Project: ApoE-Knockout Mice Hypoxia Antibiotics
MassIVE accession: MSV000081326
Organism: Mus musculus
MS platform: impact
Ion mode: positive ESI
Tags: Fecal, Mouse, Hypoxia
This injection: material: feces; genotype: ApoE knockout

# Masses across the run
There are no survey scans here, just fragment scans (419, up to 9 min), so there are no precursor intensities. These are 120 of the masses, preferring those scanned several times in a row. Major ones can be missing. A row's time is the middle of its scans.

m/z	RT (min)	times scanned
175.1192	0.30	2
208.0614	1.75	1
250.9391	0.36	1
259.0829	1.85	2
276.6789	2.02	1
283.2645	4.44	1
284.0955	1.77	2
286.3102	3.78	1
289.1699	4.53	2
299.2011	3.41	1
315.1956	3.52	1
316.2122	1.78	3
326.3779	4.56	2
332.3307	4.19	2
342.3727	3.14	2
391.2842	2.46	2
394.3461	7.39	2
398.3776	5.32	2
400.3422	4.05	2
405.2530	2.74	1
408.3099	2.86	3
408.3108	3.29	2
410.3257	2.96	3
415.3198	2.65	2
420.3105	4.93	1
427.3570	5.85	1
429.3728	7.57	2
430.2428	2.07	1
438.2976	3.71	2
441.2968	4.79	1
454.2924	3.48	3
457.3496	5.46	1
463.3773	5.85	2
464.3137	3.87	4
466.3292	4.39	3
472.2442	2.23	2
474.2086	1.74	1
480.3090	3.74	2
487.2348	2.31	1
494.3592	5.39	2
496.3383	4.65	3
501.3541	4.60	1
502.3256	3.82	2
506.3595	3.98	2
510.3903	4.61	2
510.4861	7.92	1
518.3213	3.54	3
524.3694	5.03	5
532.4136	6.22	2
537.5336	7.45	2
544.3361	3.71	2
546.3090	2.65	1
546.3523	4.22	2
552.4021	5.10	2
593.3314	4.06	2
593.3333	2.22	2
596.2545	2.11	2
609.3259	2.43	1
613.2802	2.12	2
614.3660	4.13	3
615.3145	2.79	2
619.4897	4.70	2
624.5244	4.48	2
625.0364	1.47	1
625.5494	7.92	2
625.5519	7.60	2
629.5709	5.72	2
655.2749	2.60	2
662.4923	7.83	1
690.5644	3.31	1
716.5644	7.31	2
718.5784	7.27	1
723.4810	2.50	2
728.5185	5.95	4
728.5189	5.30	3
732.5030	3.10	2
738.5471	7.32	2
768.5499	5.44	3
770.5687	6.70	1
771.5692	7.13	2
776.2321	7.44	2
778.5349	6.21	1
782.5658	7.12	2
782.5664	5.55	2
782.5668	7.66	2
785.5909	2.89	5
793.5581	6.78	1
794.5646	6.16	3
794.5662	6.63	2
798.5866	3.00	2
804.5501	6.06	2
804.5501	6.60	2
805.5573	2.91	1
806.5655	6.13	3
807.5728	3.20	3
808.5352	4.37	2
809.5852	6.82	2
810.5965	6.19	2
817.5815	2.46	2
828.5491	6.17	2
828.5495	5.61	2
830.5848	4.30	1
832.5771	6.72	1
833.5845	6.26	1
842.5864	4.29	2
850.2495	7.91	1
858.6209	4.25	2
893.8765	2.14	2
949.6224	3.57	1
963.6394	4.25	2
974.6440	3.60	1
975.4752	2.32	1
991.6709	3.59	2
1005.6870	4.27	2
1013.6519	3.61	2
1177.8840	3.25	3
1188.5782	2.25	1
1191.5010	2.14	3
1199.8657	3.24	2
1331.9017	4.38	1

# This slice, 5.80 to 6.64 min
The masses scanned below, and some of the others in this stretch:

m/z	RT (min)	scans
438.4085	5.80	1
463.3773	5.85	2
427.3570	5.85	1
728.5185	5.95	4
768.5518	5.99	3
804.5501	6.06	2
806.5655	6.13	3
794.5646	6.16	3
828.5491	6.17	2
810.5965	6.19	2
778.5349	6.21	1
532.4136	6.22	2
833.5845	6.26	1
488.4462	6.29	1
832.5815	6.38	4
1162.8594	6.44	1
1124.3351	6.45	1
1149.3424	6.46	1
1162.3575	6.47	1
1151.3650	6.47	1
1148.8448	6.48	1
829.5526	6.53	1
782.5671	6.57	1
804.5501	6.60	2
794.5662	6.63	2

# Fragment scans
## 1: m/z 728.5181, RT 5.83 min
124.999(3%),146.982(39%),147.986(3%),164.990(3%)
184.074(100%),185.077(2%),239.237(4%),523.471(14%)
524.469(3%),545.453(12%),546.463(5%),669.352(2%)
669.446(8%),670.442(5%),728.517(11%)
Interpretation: Ion formula probably C38H76NNaO8P+. Likely class: Glycerophospholipids.
Fragment ions: m/z 728.517 C38H76NNaO8P+ precursor | m/z 670.442 C34H66NNaO8P+ (C4H10 lost) | m/z 669.446 C35H67NaO8P+ (C3H9N lost) | m/z 146.982 C2H5NaO4P+

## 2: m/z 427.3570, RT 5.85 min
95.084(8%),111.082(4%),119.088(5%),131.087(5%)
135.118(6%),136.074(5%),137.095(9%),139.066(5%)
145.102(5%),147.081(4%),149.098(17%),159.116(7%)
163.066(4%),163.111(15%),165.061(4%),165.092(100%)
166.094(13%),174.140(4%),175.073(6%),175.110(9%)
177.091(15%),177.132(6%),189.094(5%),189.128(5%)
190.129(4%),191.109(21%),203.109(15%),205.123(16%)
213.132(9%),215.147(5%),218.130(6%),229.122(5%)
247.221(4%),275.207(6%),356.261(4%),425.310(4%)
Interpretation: Likely formula C29H46O2 ([M+H]+, ion C29H47O2+).
Fragment ions: m/z 229.122 C15H17O2+ (C14H30 lost) | m/z 205.123 C13H17O2+ | m/z 189.128 C13H17O+ | m/z 177.091 C11H13O2+ | m/z 165.092 C10H13O2+ | m/z 163.111 C11H15O+ | m/z 159.116 C12H15+ | m/z 147.081 C10H11O+ | m/z 145.102 C11H13+ | m/z 137.095 C9H13O+ | m/z 131.087 C10H11+ | m/z 95.084 C7H11+
Chance of each structure for C29H46O2 [M+H]+: CC(C)=CCCC(C)CCCC(C)=CCCC1(C)CCc2c(C)c(O)c(C)c(C)c2O1 (in silico) 14% | CC(C)=CCCC(C)=CCCC(C)=CCCC(C)CCc1c(C)c(O)c(C)c(C)c1O 4% | C=CC(C(C)CCC=C(C)CCCC(C)C)C1(C)CCc2c(C)c(O)c(C)c(C)c2O1 3% | something else 79%

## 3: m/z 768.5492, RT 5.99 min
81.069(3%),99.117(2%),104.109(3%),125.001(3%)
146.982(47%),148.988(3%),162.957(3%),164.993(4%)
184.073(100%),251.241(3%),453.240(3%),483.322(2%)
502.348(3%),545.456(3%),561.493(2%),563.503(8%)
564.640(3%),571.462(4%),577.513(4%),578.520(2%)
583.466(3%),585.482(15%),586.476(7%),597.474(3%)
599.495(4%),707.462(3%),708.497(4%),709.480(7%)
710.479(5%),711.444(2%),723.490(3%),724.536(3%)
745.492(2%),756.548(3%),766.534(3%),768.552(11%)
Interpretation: Ion formula probably C43H79NO8P+.
Fragment ions: m/z 768.552 C43H79NO8P+ precursor | m/z 710.479 C39H69NO8P+ (C4H10 lost) | m/z 709.480 C40H70O8P+ (C3H9N lost) | m/z 563.503 C36H67O4+ | m/z 184.073 C5H15NO4P+

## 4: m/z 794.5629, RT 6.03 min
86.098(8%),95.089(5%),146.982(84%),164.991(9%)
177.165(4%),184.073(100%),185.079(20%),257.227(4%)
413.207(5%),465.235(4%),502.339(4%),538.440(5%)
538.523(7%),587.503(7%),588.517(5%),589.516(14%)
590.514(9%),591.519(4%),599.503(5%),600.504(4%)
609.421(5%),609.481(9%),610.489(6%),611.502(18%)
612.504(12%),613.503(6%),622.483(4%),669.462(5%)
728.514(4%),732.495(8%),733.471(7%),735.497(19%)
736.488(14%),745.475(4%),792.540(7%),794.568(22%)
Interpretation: Likely formula C45H80NO8P ([M+H]+, ion C45H81NO8P+). Likely class: Glycerophospholipids. A better scan would help confirm this.
Fragment ions: m/z 794.568 C45H81NO8P+ precursor | m/z 736.488 C41H71NO8P+ (C4H10 lost) | m/z 735.497 C42H72O8P+ (C3H9N lost) | m/z 732.495 C42H71NO7P+ | m/z 622.483 C33H69NO7P+ (C12H12O lost) | m/z 599.503 C39H67O4+ (C6H14NO4P lost) | m/z 590.514 C37H68NO4+ | m/z 587.503 C38H67O4+ | m/z 538.440 C32H61NO3P+ | m/z 413.207 C21H34O6P+ | m/z 257.227 C19H29+ | m/z 184.073 C5H15NO4P+ | m/z 177.165 C13H21+

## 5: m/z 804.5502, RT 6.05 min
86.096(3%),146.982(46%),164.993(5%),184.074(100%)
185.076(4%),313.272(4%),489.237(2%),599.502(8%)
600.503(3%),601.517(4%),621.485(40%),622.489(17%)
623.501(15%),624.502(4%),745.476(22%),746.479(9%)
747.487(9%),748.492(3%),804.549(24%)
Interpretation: The ion is C44H80NNaO8P+. Likely class: Glycerophospholipids.
Fragment ions: m/z 804.549 C44H80NNaO8P+ precursor | m/z 745.476 C41H71NaO8P+ (C3H9N lost) | m/z 164.993 C2H7NaO5P+ | m/z 146.982 C2H5NaO4P+

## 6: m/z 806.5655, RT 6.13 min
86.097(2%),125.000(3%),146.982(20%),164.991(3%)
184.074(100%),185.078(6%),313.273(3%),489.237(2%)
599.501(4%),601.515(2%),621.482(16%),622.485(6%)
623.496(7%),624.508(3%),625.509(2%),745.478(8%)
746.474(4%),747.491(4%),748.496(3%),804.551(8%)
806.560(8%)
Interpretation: Likely formula C46H80NO8P ([M+H]+, ion C46H81NO8P+). Likely class: Glycerophospholipids.
Fragment ions: m/z 806.560 C46H81NO8P+ precursor | m/z 747.491 C43H72O8P+ (C3H9N lost) | m/z 621.482 C34H70O7P+ (C12H11NO lost) | m/z 184.074 C5H15NO4P+

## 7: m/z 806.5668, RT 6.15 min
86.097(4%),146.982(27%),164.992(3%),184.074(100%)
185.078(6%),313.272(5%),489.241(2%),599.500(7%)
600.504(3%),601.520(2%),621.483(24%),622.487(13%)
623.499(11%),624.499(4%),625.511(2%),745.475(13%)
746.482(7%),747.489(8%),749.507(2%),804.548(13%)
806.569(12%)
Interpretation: Likely formula C46H80NO8P ([M+H]+, ion C46H81NO8P+). Likely class: Glycerophospholipids.
Fragment ions: m/z 806.569 C46H81NO8P+ precursor | m/z 621.483 C34H70O7P+ (C12H11NO lost) | m/z 599.500 C39H67O4+ | m/z 313.272 C19H37O3+ | m/z 184.074 C5H15NO4P+

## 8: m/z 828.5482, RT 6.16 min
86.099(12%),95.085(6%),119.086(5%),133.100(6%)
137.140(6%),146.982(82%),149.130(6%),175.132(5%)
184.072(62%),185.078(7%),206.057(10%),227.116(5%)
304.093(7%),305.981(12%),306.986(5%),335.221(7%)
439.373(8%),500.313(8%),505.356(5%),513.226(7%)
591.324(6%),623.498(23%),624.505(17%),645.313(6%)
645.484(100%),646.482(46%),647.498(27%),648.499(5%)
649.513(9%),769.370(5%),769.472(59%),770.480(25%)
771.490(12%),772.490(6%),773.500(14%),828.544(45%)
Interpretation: Appears at about the same time as scan 6, and together they fit one molecule, C46H80NO8P, as [M+H]+ there and [M+Na]+ here. A weak lead: PC 38:6, C46H80NO8P, [M+Na]+.
Fragment ions: m/z 828.544 C46H80NNaO8P+ precursor | m/z 773.500 C42H73NNaO8P+• | m/z 772.490 C42H72NNaO8P+ (C4H8 lost) | m/z 771.490 C43H73NaO8P+ (C3H7N lost) | m/z 770.480 C42H70NNaO8P+ (C4H10 lost) | m/z 175.132 C9H19O3+ | m/z 146.982 C2H5NaO4P+ | m/z 119.086 C9H11+ | m/z 95.085 C7H11+

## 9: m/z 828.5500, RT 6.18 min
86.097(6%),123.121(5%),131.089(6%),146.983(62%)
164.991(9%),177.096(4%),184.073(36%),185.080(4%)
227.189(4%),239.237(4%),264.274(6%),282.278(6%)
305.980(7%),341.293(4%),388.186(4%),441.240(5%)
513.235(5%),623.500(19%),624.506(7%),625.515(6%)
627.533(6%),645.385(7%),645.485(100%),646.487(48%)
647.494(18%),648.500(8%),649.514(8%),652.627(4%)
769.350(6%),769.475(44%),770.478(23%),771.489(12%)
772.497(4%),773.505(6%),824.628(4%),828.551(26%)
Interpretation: Comes out with scan 6, and the two masses fit one molecule, C46H80NO8P, as [M+H]+ there and [M+Na]+ here. That would make the ion C46H80NNaO8P+.
Fragment ions: m/z 828.551 C46H80NNaO8P+ precursor | m/z 773.505 C43H75NaO8P+ (C3H5N lost) | m/z 771.489 C43H73NaO8P+ (C3H7N lost) | m/z 770.478 C42H70NNaO8P+ (C4H10 lost) | m/z 769.475 C43H71NaO8P+ (C3H9N lost) | m/z 645.385 C35H59NaO7P+ (C11H21NO lost) | m/z 513.235 C27H39NaO6P+ | m/z 282.278 C18H36NO+ | m/z 239.237 C16H31O+ | m/z 185.080 C9H13O4+ | m/z 164.991 C2H7NaO5P+ | m/z 146.983 C2H5NaO4P+ | m/z 86.097 C5H12N+

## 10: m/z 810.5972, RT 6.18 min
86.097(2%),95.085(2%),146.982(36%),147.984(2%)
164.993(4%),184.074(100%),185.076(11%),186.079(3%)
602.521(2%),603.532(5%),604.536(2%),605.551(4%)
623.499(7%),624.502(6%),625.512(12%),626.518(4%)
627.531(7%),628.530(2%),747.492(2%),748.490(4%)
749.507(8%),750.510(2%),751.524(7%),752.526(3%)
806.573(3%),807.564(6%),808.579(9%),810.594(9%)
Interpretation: Likely formula C46H84NO8P ([M+H]+, ion C46H85NO8P+). Likely class: Glycerophospholipids.
Fragment ions: m/z 810.594 C46H85NO8P+ precursor | m/z 751.524 C43H76O8P+ (C3H9N lost) | m/z 625.512 C34H74O7P+ (C12H11NO lost) | m/z 623.499 C34H72O7P+ (C12H13NO lost) | m/z 605.551 C39H73O4+ | m/z 603.532 C39H71O4+ | m/z 184.074 C5H15NO4P+

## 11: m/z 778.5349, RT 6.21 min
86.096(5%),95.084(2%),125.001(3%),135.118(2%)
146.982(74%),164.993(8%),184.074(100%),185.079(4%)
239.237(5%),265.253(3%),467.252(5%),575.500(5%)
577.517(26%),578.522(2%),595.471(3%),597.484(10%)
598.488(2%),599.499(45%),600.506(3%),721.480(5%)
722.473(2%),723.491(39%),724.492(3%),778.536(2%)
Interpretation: Ion formula probably C42H78NNaO8P+. Likely class: Glycerophospholipids.
Fragment ions: m/z 778.536 C42H78NNaO8P+ precursor | m/z 721.480 C39H71NaO8P+ (C3H7N lost) | m/z 467.252 C23H41NaO6P+ | m/z 239.237 C16H31O+ | m/z 164.993 C2H7NaO5P+ | m/z 146.982 C2H5NaO4P+ | m/z 86.096 C5H12N+

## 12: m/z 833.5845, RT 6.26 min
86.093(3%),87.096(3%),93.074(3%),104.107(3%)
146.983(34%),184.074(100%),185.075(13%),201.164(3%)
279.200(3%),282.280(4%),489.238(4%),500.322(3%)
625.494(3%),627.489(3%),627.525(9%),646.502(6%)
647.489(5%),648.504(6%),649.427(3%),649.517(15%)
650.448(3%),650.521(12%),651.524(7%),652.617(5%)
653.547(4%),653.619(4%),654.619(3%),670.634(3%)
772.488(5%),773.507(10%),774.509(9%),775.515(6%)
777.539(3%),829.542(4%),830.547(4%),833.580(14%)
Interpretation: A weak lead: PC 40:7, C48H82NO8P, [M+H]+. What was isolated is the M+1 isotope of that ion.

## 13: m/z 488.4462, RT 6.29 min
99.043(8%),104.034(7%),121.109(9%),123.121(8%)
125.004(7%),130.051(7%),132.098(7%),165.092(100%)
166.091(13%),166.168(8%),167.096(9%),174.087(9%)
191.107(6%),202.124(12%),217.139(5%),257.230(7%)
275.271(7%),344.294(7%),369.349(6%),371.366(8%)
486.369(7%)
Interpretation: Ion formula probably C32H58NO2+.
Fragment ions: m/z 371.366 C27H47+ (C5H11NO2 lost) | m/z 344.294 C23H38NO+ (C9H20O lost) | m/z 202.124 C13H16NO+ | m/z 191.107 C12H15O2+ | m/z 165.092 C10H13O2+ | m/z 99.043 C5H7O2+

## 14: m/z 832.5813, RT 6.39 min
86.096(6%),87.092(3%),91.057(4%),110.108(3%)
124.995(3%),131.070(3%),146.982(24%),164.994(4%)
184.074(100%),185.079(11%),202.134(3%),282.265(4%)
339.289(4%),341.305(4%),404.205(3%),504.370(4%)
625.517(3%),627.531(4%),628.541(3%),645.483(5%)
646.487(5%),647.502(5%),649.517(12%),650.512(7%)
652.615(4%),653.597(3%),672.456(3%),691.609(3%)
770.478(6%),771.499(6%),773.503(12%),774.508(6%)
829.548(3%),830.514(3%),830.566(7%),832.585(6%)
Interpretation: Ion formula probably C46H84NNaO8P+. Likely class: Glycerophospholipids.
Fragment ions: m/z 832.585 C46H84NNaO8P+ precursor | m/z 774.508 C42H74NNaO8P+ (C4H10 lost) | m/z 146.982 C2H5NaO4P+ | m/z 86.096 C5H12N+

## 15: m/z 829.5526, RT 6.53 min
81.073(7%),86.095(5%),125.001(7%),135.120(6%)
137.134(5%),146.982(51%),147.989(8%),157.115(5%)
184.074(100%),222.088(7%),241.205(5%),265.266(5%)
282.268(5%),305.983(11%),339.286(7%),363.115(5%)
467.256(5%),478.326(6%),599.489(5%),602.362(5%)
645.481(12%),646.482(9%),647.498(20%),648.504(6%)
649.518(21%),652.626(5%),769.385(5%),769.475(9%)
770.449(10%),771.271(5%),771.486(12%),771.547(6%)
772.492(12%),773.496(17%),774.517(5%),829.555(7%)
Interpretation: A weak lead: PC 40:9, C48H78NO8P, [M+H]+. What was isolated is the M+1 isotope of that ion.

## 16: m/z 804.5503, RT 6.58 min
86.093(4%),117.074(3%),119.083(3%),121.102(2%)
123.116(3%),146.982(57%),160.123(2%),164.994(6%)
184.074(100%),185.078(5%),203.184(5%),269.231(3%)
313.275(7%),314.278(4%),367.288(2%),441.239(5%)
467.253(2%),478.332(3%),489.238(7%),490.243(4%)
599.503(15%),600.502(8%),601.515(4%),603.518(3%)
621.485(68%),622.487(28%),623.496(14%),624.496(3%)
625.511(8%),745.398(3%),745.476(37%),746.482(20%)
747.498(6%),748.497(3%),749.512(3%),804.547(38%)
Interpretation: The ion is C44H80NNaO8P+. Likely class: Glycerophospholipids.
Fragment ions: m/z 804.547 C44H80NNaO8P+ precursor | m/z 747.498 C41H73NaO8P+ (C3H7N lost) | m/z 746.482 C41H72NaO8P+• | m/z 745.476 C41H71NaO8P+ (C3H9N lost) | m/z 600.502 C38H66NO4+ | m/z 489.238 C25H39NaO6P+ | m/z 313.275 C19H37O3+ | m/z 146.982 C2H5NaO4P+

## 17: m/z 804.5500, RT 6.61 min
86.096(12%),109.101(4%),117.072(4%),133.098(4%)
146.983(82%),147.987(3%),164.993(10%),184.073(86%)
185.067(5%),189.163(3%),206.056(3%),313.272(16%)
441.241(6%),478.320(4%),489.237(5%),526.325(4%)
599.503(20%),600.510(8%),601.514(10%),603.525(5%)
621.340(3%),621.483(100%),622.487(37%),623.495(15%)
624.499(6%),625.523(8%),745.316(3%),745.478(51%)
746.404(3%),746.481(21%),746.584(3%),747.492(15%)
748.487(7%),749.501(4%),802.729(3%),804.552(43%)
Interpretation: A weak lead: PC 36:4, C44H80NO8P, [M+Na]+.
Fragment ions: m/z 804.552 C44H80NNaO8P+ precursor | m/z 747.492 C41H73NaO8P+ (C3H7N lost) | m/z 745.478 C41H71NaO8P+ (C3H9N lost) | m/z 625.523 C41H69O4+ | m/z 489.237 C25H39NaO6P+ | m/z 313.272 C19H37O3+ | m/z 164.993 C2H7NaO5P+ | m/z 146.983 C2H5NaO4P+ | m/z 86.096 C5H12N+

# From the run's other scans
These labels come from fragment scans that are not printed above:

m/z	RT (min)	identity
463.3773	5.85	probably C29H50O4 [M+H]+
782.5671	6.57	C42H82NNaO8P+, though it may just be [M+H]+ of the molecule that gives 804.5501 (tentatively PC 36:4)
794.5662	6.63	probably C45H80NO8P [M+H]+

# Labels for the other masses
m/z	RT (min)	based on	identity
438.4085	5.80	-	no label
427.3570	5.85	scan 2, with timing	probably [M+H-2H2O]+ of the molecule that gives 463.3773 (C29H50O4)
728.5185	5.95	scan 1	tentatively C38H76NNaO8P+
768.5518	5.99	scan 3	tentatively C43H79NO8P+
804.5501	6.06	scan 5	C44H80NNaO8P+
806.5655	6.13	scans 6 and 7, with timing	probably [M+H]+ of the molecule that gives 828.5491 (tentatively PC 38:6)
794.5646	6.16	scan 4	probably C45H80NO8P [M+H]+
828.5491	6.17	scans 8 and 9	tentatively PC 38:6, C46H80NO8P [M+Na]+
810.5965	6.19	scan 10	probably C46H84NO8P [M+H]+
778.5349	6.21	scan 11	tentatively C42H78NNaO8P+
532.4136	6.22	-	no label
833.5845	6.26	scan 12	perhaps an isotope peak of C48H83NO8P+
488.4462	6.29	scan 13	tentatively C32H58NO2+
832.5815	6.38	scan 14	tentatively C46H84NNaO8P+
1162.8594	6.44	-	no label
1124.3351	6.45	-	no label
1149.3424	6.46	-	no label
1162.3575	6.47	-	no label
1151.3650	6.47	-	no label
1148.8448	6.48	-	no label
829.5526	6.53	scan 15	perhaps an isotope peak of C48H79NO8P+
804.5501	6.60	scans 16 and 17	tentatively PC 36:4, C44H80NO8P [M+Na]+

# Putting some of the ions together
- At 5.85 min, 2 masses probably come from one molecule, C29H50O4: 463.3773 [M+H]+ and 427.3570 [M+H-2H2O]+.
- At 6.17 min, 2 masses probably come from one molecule, tentatively PC 38:6 (C46H80NO8P): 828.5491 [M+Na]+ and 806.5655 [M+H]+.